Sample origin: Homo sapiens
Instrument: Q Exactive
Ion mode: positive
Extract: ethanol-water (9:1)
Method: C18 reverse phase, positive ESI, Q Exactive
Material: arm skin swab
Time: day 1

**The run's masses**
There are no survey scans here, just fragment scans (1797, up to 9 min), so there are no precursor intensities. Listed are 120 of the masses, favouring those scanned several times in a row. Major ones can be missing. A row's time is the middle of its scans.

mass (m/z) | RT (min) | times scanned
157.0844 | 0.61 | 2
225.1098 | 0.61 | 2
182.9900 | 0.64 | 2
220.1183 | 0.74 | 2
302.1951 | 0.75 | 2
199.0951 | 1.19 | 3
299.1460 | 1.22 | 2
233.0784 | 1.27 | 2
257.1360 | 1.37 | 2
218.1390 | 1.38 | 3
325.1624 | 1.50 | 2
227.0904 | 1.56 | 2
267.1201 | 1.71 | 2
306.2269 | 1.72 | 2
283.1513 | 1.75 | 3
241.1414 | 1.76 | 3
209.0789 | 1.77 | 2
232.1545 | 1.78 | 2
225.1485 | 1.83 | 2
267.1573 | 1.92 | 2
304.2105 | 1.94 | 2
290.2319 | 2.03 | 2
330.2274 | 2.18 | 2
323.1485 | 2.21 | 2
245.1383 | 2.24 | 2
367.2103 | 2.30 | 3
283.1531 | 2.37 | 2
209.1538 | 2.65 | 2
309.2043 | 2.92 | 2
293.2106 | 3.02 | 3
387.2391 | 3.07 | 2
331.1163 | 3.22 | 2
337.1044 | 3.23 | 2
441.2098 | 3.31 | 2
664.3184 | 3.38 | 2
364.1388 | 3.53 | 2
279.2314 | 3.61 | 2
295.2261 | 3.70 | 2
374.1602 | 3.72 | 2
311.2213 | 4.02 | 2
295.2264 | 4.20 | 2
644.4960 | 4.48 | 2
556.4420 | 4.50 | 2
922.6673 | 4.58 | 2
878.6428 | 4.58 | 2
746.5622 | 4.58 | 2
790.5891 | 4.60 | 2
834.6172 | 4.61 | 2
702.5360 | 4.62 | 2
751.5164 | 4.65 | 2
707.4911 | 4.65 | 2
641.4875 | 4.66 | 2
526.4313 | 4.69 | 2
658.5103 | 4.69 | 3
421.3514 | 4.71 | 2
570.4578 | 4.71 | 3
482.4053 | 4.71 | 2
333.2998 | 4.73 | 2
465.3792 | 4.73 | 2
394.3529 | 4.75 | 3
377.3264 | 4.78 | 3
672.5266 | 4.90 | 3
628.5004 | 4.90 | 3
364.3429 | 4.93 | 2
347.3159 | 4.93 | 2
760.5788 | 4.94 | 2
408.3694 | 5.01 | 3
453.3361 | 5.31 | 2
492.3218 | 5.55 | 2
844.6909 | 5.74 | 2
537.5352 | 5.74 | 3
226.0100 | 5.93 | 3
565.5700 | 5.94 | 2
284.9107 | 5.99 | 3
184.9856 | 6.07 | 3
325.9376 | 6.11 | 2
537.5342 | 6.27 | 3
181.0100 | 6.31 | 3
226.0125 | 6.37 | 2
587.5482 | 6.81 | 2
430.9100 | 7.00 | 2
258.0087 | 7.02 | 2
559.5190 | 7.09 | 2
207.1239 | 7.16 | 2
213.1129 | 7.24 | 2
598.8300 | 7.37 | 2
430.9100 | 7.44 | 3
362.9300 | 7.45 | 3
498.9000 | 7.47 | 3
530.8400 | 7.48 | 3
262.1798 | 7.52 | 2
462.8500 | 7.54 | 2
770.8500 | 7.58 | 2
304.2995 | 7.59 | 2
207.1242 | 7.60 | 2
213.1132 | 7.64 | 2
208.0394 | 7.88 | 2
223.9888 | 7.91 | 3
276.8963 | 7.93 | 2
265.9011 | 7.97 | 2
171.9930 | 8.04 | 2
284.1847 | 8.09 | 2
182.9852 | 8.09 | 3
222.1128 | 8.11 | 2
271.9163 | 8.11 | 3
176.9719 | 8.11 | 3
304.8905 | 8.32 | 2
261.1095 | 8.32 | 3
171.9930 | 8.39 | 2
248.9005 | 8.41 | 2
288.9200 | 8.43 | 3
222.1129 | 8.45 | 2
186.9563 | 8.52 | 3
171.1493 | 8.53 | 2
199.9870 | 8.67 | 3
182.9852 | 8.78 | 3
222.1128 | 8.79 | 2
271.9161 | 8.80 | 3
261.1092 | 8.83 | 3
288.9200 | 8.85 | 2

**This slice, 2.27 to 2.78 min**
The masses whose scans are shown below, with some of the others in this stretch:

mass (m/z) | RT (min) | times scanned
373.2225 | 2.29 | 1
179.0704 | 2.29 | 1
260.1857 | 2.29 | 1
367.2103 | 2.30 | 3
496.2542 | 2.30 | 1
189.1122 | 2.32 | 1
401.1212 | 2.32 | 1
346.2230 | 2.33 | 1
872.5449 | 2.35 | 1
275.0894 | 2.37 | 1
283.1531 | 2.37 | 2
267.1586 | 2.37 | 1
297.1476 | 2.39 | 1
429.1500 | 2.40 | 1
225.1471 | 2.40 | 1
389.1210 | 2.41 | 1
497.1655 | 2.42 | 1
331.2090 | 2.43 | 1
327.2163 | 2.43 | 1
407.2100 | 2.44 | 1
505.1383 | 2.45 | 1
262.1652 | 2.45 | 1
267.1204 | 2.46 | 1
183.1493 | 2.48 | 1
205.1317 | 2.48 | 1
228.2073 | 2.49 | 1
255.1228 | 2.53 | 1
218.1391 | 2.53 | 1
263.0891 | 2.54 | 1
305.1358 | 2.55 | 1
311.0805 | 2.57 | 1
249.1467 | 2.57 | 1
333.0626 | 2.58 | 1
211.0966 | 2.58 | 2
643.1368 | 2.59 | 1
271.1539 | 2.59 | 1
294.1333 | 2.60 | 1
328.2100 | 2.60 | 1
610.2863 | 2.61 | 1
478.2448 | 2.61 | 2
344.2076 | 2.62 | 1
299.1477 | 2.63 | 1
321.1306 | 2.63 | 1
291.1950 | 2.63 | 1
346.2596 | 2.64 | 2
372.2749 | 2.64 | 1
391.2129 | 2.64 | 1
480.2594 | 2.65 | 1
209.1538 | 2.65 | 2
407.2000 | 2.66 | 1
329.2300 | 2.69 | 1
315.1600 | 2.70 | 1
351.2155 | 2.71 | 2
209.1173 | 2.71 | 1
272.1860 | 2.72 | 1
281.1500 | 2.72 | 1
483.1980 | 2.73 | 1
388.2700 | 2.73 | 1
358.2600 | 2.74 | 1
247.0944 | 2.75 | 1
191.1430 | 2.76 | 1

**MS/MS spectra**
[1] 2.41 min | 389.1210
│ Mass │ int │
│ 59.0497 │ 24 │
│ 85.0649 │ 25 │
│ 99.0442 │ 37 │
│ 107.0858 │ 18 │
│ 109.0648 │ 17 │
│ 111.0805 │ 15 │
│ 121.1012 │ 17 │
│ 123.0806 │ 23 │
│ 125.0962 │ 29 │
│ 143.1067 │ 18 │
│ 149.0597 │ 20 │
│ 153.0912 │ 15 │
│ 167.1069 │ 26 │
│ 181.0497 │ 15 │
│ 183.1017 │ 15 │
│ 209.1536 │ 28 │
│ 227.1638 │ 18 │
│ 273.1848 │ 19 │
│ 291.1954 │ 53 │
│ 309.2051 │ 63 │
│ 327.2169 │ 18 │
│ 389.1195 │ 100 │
By mass alone: 121.1012 C9H13+, 107.0858 C8H11+, 59.0497 C3H7O+.

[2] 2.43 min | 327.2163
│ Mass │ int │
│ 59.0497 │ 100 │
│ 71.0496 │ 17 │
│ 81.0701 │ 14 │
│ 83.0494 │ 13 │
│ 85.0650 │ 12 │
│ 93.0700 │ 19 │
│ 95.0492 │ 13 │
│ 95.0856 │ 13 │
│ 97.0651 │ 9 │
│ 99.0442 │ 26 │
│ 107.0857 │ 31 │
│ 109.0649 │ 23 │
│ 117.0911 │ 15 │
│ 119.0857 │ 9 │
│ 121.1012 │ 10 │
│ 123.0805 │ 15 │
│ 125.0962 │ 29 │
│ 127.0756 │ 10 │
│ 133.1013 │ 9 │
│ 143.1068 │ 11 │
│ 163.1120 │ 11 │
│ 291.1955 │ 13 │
Losses from the precursor: 2 H2O to 291.1955. Likely formula C18H30O5 ([M+H]+, ion C18H31O5+).

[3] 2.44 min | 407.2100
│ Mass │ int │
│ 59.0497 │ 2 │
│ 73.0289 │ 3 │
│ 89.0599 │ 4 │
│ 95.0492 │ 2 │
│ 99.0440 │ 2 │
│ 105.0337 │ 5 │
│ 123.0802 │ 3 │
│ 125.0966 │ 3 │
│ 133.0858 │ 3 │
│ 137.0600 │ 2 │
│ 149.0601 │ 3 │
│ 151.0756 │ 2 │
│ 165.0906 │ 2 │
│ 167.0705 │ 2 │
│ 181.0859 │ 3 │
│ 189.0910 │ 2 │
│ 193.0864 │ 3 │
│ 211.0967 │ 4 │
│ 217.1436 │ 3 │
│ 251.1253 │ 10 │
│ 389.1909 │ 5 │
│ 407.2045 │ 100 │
By mass alone: 125.0966 C8H13O+, 89.0599 C4H9O2+, 73.0289 C3H5O2+, 59.0497 C3H7O+. Possible markers: 89.0599 (polyethylene glycol unit).

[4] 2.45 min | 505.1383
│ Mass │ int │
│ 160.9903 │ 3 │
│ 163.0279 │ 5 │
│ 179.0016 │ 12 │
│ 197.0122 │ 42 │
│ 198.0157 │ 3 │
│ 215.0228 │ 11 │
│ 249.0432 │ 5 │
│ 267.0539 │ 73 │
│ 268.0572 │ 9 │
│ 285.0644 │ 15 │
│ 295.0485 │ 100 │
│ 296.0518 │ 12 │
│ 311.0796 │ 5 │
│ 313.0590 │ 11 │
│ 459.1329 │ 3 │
Formula candidates: C22H25N4O8S+, score 0.11.

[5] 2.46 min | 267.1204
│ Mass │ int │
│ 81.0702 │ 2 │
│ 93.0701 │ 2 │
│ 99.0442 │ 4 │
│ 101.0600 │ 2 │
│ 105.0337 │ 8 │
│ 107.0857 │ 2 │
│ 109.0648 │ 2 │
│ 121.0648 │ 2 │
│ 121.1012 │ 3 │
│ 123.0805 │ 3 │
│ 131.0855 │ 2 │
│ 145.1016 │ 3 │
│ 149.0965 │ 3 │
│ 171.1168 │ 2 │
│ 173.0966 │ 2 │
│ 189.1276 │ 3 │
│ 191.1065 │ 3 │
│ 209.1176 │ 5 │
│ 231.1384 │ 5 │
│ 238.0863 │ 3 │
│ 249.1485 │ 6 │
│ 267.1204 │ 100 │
Best ion formula, uncertain: C12H20NaO5+.

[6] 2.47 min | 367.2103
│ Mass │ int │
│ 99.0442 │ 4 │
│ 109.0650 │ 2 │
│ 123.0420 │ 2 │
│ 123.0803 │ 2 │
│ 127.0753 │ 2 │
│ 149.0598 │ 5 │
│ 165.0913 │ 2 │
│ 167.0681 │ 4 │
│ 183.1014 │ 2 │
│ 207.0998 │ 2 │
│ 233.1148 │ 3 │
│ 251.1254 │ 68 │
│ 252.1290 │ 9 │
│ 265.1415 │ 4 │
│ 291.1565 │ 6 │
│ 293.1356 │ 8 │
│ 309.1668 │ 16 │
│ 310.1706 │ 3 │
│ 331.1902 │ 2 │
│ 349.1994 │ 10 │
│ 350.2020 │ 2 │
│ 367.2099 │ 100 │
Reads as magnesium adduct ion (MgC16H36O5Cl+).

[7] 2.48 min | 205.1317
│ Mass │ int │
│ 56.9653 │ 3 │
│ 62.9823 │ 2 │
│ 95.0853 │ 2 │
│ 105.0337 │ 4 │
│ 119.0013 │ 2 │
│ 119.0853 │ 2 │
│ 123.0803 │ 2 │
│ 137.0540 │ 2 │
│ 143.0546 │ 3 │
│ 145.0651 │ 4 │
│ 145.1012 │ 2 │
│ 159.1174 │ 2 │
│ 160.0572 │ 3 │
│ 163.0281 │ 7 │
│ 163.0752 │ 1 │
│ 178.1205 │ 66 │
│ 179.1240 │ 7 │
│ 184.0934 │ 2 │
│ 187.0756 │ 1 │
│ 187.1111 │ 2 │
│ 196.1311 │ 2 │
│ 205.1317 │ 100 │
Losses from the precursor: HCN to 178.1205. Composition C10H18N2NaO+; not identified further. This scan alone may not settle the call.

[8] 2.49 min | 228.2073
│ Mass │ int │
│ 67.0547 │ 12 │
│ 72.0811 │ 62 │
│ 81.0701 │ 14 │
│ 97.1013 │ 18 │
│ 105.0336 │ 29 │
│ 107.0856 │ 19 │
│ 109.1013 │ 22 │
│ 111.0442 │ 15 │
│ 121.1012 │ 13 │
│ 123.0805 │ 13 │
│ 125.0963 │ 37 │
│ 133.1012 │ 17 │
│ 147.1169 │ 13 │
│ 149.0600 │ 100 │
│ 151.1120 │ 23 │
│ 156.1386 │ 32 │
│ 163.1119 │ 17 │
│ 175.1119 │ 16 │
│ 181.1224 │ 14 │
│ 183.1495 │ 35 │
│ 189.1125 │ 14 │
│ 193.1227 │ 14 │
Losses from the precursor: C2H7N to 183.1495. Best ion formula, uncertain: C12H26N3O+. This scan alone may not settle the call.

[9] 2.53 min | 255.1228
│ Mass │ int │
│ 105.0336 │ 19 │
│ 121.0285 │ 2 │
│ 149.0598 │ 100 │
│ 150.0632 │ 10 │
[M+H]+ of C13H18O5, probably 2-[2-(2-hydroxyethoxy)ethoxy]ethyl benzoate, O=C(OCCOCCOCCO)c1ccccc1. Class: Benzene and substituted derivatives.
Ranked candidates for C13H18O5 [M+H]+: 2-[2-(2-hydroxyethoxy)ethoxy]ethyl benzoate, O=C(OCCOCCOCCO)c1ccccc1, p=79% | something else, p=21%

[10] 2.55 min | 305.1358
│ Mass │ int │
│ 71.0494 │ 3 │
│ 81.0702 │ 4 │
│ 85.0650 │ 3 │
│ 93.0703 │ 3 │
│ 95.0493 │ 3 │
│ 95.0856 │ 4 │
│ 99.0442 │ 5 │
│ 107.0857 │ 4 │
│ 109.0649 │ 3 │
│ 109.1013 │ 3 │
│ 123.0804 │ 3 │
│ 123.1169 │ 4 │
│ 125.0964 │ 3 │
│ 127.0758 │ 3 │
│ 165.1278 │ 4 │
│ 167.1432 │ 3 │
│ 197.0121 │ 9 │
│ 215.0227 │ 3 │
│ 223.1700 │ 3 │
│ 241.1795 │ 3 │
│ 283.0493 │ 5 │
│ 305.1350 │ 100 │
Likely formula C15H22O5 ([M+Na]+, ion C15H22NaO5+).
Ranked candidates for C15H22O5 [M+Na]+: artemisinin, CC1CCC2C(C)C(=O)OC3OC4(C)CCC1C32OO4, p=13% | Scirpentriol, CC1=CC2OC3C(O)C(O)C(C)(C2(CO)CC1)C31CO1, p=4% | something else, p=83%

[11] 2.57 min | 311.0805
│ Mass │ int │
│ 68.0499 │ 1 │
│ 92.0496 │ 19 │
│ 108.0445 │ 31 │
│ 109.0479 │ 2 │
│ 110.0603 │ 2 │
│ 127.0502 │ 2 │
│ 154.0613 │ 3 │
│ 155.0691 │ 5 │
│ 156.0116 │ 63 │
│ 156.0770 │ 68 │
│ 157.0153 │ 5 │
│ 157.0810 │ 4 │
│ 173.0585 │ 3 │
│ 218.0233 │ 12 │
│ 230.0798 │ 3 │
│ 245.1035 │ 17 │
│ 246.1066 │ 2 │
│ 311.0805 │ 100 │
[M+H]+, C12H14N4O4S, COc1cc(NS(=O)(=O)c2ccc(N)cc2)nc(OC)n1, Sulfadimethoxine [level 2] The isomer Sulfadoxine (COc1ncnc(NS(=O)(=O)c2ccc(N)cc2)c1OC) fits about as well.

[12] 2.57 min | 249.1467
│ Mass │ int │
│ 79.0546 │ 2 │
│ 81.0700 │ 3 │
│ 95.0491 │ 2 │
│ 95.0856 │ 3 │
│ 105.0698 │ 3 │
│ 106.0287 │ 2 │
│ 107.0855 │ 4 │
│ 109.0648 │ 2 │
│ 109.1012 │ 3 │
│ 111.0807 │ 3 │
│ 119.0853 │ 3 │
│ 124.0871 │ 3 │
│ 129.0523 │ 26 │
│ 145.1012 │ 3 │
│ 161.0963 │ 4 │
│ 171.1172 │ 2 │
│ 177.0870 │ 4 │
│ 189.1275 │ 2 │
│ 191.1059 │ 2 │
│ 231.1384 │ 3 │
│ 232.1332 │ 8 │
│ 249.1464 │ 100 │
Likely formula C13H22O3 ([M+Na]+, ion C13H22NaO3+). This scan alone may not settle the call.

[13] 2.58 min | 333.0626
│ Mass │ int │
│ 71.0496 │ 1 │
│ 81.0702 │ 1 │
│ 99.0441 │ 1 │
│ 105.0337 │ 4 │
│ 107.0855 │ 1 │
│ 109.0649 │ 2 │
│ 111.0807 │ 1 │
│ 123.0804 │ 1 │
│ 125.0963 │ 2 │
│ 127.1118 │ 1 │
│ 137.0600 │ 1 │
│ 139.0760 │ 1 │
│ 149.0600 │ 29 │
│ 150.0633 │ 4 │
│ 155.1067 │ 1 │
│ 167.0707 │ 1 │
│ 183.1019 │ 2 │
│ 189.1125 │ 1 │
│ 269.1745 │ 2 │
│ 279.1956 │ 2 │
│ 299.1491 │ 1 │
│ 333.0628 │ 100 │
Comes out with scan 11, and the two masses fit one molecule, C12H14N4O4S, as [M+H]+ there and [M+Na]+ here. Tentatively Sulfadimethoxine, COc1cc(NS(=O)(=O)c2ccc(N)cc2)nc(OC)n1 or a related isomer (C12H14N4O4S, [M+Na]+). This ion alone may not settle the call.

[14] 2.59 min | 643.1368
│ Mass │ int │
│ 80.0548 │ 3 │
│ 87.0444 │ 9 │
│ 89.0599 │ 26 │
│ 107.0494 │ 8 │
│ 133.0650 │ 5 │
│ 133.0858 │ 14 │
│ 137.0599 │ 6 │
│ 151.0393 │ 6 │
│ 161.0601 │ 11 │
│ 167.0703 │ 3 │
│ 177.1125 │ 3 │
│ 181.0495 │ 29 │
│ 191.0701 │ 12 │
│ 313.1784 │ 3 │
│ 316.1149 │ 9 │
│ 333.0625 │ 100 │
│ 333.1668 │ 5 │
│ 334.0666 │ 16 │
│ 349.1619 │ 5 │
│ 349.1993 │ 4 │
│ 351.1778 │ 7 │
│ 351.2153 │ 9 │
Appears at about the same time as scan 11, and together they fit one molecule, C12H14N4O4S, as [M+H]+ there and [2M+Na]+ here. From this scan alone: By mass alone: 107.0494 C7H7O+, 89.0599 C4H9O2+, 87.0444 C4H7O2+. Possible markers: 89.0599 (polyethylene glycol unit).

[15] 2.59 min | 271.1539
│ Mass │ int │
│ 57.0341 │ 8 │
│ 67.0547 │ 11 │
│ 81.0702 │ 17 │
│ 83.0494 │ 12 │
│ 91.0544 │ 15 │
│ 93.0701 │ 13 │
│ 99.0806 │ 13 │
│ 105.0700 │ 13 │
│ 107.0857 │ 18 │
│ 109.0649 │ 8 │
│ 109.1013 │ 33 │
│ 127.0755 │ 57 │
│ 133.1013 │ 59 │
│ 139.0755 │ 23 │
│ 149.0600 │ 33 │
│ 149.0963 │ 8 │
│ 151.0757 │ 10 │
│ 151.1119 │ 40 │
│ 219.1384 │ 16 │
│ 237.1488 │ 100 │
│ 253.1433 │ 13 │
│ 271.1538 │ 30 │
Losses from the precursor: H2O to 253.1433, C6H10O5 to 109.1013. Best ion formula, uncertain: C14H23O5+. This scan alone may not settle the call.

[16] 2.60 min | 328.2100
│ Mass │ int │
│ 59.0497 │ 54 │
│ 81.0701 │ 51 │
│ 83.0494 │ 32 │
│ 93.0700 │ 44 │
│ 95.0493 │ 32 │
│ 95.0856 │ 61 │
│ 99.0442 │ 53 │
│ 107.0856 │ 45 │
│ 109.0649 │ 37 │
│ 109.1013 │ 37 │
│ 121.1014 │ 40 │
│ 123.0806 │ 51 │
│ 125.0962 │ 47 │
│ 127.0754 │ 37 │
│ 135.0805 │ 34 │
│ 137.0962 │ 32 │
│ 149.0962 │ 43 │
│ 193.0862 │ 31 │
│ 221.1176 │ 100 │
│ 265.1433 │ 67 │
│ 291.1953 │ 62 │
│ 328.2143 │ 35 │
Best ion formula, uncertain: C17H30NO5+. This scan alone may not settle the call.

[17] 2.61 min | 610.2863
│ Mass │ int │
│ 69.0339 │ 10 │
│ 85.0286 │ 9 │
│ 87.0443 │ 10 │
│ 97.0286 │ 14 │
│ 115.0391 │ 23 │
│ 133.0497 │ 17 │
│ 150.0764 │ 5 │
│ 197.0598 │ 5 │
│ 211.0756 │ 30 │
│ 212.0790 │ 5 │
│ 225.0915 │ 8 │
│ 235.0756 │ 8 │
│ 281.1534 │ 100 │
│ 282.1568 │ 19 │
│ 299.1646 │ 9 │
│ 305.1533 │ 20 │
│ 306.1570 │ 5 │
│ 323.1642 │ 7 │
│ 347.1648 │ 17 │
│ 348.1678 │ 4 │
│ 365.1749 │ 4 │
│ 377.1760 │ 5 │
Tentatively Aceroside III, OCC1(O)COC(OCC2OC(OC3CCCCc4ccc(O)c(c4)Oc4ccc(cc4)CC3)C(O)C(O)C2O)C1O or a related isomer (C30H40O12, [M+NH4]+).
Ranked candidates for C30H40O12 [M+NH4]+: Aceroside III, OCC1(O)COC(OCC2OC(OC3CCCCc4ccc(O)c(c4)Oc4ccc(cc4)CC3)C(O)C(O)C2O)C1O, p=34% | OCC1(O)COC(OCC2OC(OC3CCCCc4ccc(O)c(c4)Oc4cccc(c4)CC3)C(O)C(O)C2O)C1O, p=13% | something else, p=53%

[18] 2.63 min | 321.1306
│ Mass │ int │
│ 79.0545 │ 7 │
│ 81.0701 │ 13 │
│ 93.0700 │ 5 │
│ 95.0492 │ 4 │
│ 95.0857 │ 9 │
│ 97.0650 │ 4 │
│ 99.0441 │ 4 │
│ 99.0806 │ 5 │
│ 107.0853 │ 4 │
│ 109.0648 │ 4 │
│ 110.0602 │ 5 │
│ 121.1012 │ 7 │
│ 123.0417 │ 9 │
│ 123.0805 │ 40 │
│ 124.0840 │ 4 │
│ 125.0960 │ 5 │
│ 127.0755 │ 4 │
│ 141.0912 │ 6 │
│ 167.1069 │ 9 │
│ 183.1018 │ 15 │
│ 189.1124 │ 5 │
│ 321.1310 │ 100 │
Likely formula C15H22O6 ([M+Na]+, ion C15H22NaO6+).

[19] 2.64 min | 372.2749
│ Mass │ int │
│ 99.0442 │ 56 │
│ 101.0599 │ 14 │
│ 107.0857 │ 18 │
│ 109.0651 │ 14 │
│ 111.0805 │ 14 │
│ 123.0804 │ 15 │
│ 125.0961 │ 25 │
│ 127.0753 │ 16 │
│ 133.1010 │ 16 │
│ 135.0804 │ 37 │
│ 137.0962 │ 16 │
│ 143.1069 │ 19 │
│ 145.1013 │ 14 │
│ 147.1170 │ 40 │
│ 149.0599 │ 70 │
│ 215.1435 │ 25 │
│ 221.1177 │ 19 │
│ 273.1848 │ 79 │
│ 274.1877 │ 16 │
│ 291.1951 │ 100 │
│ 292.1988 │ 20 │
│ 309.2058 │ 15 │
Likely formula C20H34O5 ([M+NH4]+, ion C20H38NO5+). This scan alone may not settle the call.

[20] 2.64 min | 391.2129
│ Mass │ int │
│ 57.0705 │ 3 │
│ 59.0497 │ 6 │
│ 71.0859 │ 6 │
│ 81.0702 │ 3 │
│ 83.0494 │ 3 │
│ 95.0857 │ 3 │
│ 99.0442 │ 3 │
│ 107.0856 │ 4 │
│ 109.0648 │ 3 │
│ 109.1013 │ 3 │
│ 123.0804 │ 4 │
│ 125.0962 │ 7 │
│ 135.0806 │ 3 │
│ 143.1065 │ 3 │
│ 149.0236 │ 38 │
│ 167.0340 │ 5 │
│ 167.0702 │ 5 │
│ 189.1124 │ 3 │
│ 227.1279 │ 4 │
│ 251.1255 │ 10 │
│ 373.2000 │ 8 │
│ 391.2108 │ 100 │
Likely formula C22H30O6 ([M+H]+, ion C22H31O6+). This scan alone may not settle the call.

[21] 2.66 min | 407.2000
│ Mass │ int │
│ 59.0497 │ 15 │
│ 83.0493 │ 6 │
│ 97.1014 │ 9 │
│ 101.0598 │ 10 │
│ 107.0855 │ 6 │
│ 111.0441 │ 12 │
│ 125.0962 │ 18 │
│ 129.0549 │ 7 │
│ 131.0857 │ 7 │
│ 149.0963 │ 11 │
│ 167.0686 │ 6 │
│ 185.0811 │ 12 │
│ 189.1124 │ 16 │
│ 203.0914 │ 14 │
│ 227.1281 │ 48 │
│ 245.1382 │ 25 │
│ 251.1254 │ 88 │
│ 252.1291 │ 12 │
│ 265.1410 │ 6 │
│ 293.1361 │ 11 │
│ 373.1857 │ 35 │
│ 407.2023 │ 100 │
By mass alone: 149.0963 C10H13O+, 131.0857 C10H11+, 129.0549 C6H9O3+, 97.1014 C7H13+, 59.0497 C3H7O+.

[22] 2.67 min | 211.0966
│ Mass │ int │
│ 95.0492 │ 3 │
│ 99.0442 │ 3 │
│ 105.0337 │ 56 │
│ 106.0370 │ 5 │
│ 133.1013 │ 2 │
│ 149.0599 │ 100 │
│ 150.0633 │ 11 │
Tentatively 2-(2-Hydroxyethoxy)ethyl benzoate, O=C(OCCOCCO)c1ccccc1 or a related isomer (C11H14O4, [M+H]+). Class: Benzene and substituted derivatives.
Ranked candidates for C11H14O4 [M+H]+: 2-(2-Hydroxyethoxy)ethyl benzoate, O=C(OCCOCCO)c1ccccc1, p=44% | something else, p=56%

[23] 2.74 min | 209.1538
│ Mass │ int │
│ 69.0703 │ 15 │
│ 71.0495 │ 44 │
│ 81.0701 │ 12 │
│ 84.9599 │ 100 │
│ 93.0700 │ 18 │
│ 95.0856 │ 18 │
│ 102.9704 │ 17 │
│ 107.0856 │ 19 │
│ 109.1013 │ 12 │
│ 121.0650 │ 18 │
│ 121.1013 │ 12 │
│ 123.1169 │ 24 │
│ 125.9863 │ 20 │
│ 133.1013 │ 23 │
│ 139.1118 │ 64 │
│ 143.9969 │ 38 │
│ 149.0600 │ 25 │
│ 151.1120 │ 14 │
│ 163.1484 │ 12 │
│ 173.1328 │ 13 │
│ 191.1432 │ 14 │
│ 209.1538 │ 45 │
Losses from the precursor: H2O to 191.1432, 2 H2O to 173.1328, CH2O2 to 163.1484. Likely formula C13H20O2 ([M+H]+, ion C13H21O2+).

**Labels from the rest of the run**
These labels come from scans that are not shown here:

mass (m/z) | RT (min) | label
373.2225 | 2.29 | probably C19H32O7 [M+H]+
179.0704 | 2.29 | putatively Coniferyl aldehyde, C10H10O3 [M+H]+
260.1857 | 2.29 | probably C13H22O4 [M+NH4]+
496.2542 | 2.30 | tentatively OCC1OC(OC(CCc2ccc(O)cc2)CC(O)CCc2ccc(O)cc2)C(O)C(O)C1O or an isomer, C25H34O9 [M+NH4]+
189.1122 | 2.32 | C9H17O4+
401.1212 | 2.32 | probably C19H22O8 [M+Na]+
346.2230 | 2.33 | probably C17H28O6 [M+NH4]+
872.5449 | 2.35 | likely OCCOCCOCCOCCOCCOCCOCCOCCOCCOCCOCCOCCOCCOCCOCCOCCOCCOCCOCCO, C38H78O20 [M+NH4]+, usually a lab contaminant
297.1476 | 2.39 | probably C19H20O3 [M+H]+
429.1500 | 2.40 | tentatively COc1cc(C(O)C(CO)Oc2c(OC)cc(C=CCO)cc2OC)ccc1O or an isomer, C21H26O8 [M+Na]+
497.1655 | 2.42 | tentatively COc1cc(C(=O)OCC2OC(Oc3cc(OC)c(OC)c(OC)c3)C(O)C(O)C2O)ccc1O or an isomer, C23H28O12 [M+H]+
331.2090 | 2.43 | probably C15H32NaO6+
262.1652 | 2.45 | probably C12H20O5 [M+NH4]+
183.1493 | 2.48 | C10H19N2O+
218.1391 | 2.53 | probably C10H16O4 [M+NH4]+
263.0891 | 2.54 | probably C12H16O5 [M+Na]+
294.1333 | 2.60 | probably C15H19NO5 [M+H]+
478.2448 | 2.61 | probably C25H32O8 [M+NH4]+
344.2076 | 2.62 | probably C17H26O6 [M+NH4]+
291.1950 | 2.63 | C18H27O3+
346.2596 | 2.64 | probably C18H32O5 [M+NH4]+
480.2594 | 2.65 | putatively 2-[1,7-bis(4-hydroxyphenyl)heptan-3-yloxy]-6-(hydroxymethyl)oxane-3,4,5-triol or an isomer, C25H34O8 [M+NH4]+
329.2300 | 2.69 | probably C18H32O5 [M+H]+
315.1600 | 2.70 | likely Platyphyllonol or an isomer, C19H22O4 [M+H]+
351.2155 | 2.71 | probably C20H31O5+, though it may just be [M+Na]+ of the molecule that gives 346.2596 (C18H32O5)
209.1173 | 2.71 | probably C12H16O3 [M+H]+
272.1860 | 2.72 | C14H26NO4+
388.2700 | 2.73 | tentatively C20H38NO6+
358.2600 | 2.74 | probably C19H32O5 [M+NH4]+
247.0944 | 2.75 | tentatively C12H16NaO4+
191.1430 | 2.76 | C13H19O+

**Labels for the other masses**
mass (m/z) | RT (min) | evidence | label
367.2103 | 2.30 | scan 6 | probably a magnesium adduct ion
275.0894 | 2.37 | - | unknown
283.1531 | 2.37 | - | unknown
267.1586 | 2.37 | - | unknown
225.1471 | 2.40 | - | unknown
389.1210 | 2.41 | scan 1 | unknown
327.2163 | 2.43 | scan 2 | probably C18H30O5 [M+H]+
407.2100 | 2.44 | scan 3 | unknown
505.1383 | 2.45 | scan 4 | unknown
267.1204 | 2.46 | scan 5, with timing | probably [M+Na]+ of the molecule that gives 262.1652 (C12H20O5)
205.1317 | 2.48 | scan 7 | probably C10H18N2NaO+
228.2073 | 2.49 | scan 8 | tentatively C12H26N3O+
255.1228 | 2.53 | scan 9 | likely 2-[2-(2-hydroxyethoxy)ethoxy]ethyl benzoate, C13H18O5 [M+H]+, usually a lab contaminant
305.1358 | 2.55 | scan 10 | probably C15H22O5 [M+Na]+
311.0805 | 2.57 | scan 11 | putatively Sulfadimethoxine or an isomer, C12H14N4O4S [M+H]+, often an added standard
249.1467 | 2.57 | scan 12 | probably C13H22O3 [M+Na]+
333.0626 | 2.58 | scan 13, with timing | probably [M+Na]+ of the molecule that gives 311.0805 (putatively Sulfadimethoxine or an isomer), often an added standard
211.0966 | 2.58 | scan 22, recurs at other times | tentatively 2-(2-Hydroxyethoxy)ethyl benzoate or an isomer, C11H14O4 [M+H]+, usually a lab contaminant (perhaps background, or a peak's tail)
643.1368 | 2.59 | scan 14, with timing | probably [2M+Na]+ of the molecule that gives 311.0805 (putatively Sulfadimethoxine or an isomer), often an added standard
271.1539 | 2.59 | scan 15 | tentatively C14H23O5+
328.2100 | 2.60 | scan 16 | tentatively C17H30NO5+
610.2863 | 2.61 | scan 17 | tentatively Aceroside III or an isomer, C30H40O12 [M+NH4]+
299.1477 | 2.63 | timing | probably [M+H]+ of the molecule that gives 321.1306 (C15H22O6)
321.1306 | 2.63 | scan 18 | probably C15H22O6 [M+Na]+
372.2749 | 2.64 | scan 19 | probably C20H34O5 [M+NH4]+
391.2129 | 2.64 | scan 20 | probably C22H30O6 [M+H]+
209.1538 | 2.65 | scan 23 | probably C13H20O2 [M+H]+
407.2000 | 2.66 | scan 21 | unknown
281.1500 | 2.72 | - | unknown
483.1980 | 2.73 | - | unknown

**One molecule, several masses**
- At 2.45 min, 2 masses probably come from one molecule, C12H20O5: 262.1652 [M+NH4]+ and 267.1204 [M+Na]+.
- At 2.57 min, 3 masses probably come from one molecule, putatively Sulfadimethoxine or an isomer (C12H14N4O4S), often an added standard: 311.0805 [M+H]+, 333.0626 [M+Na]+ and 643.1368 [2M+Na]+.
- At 2.63 min, 2 masses probably come from one molecule, C15H22O6: 321.1306 [M+Na]+ and 299.1477 [M+H]+.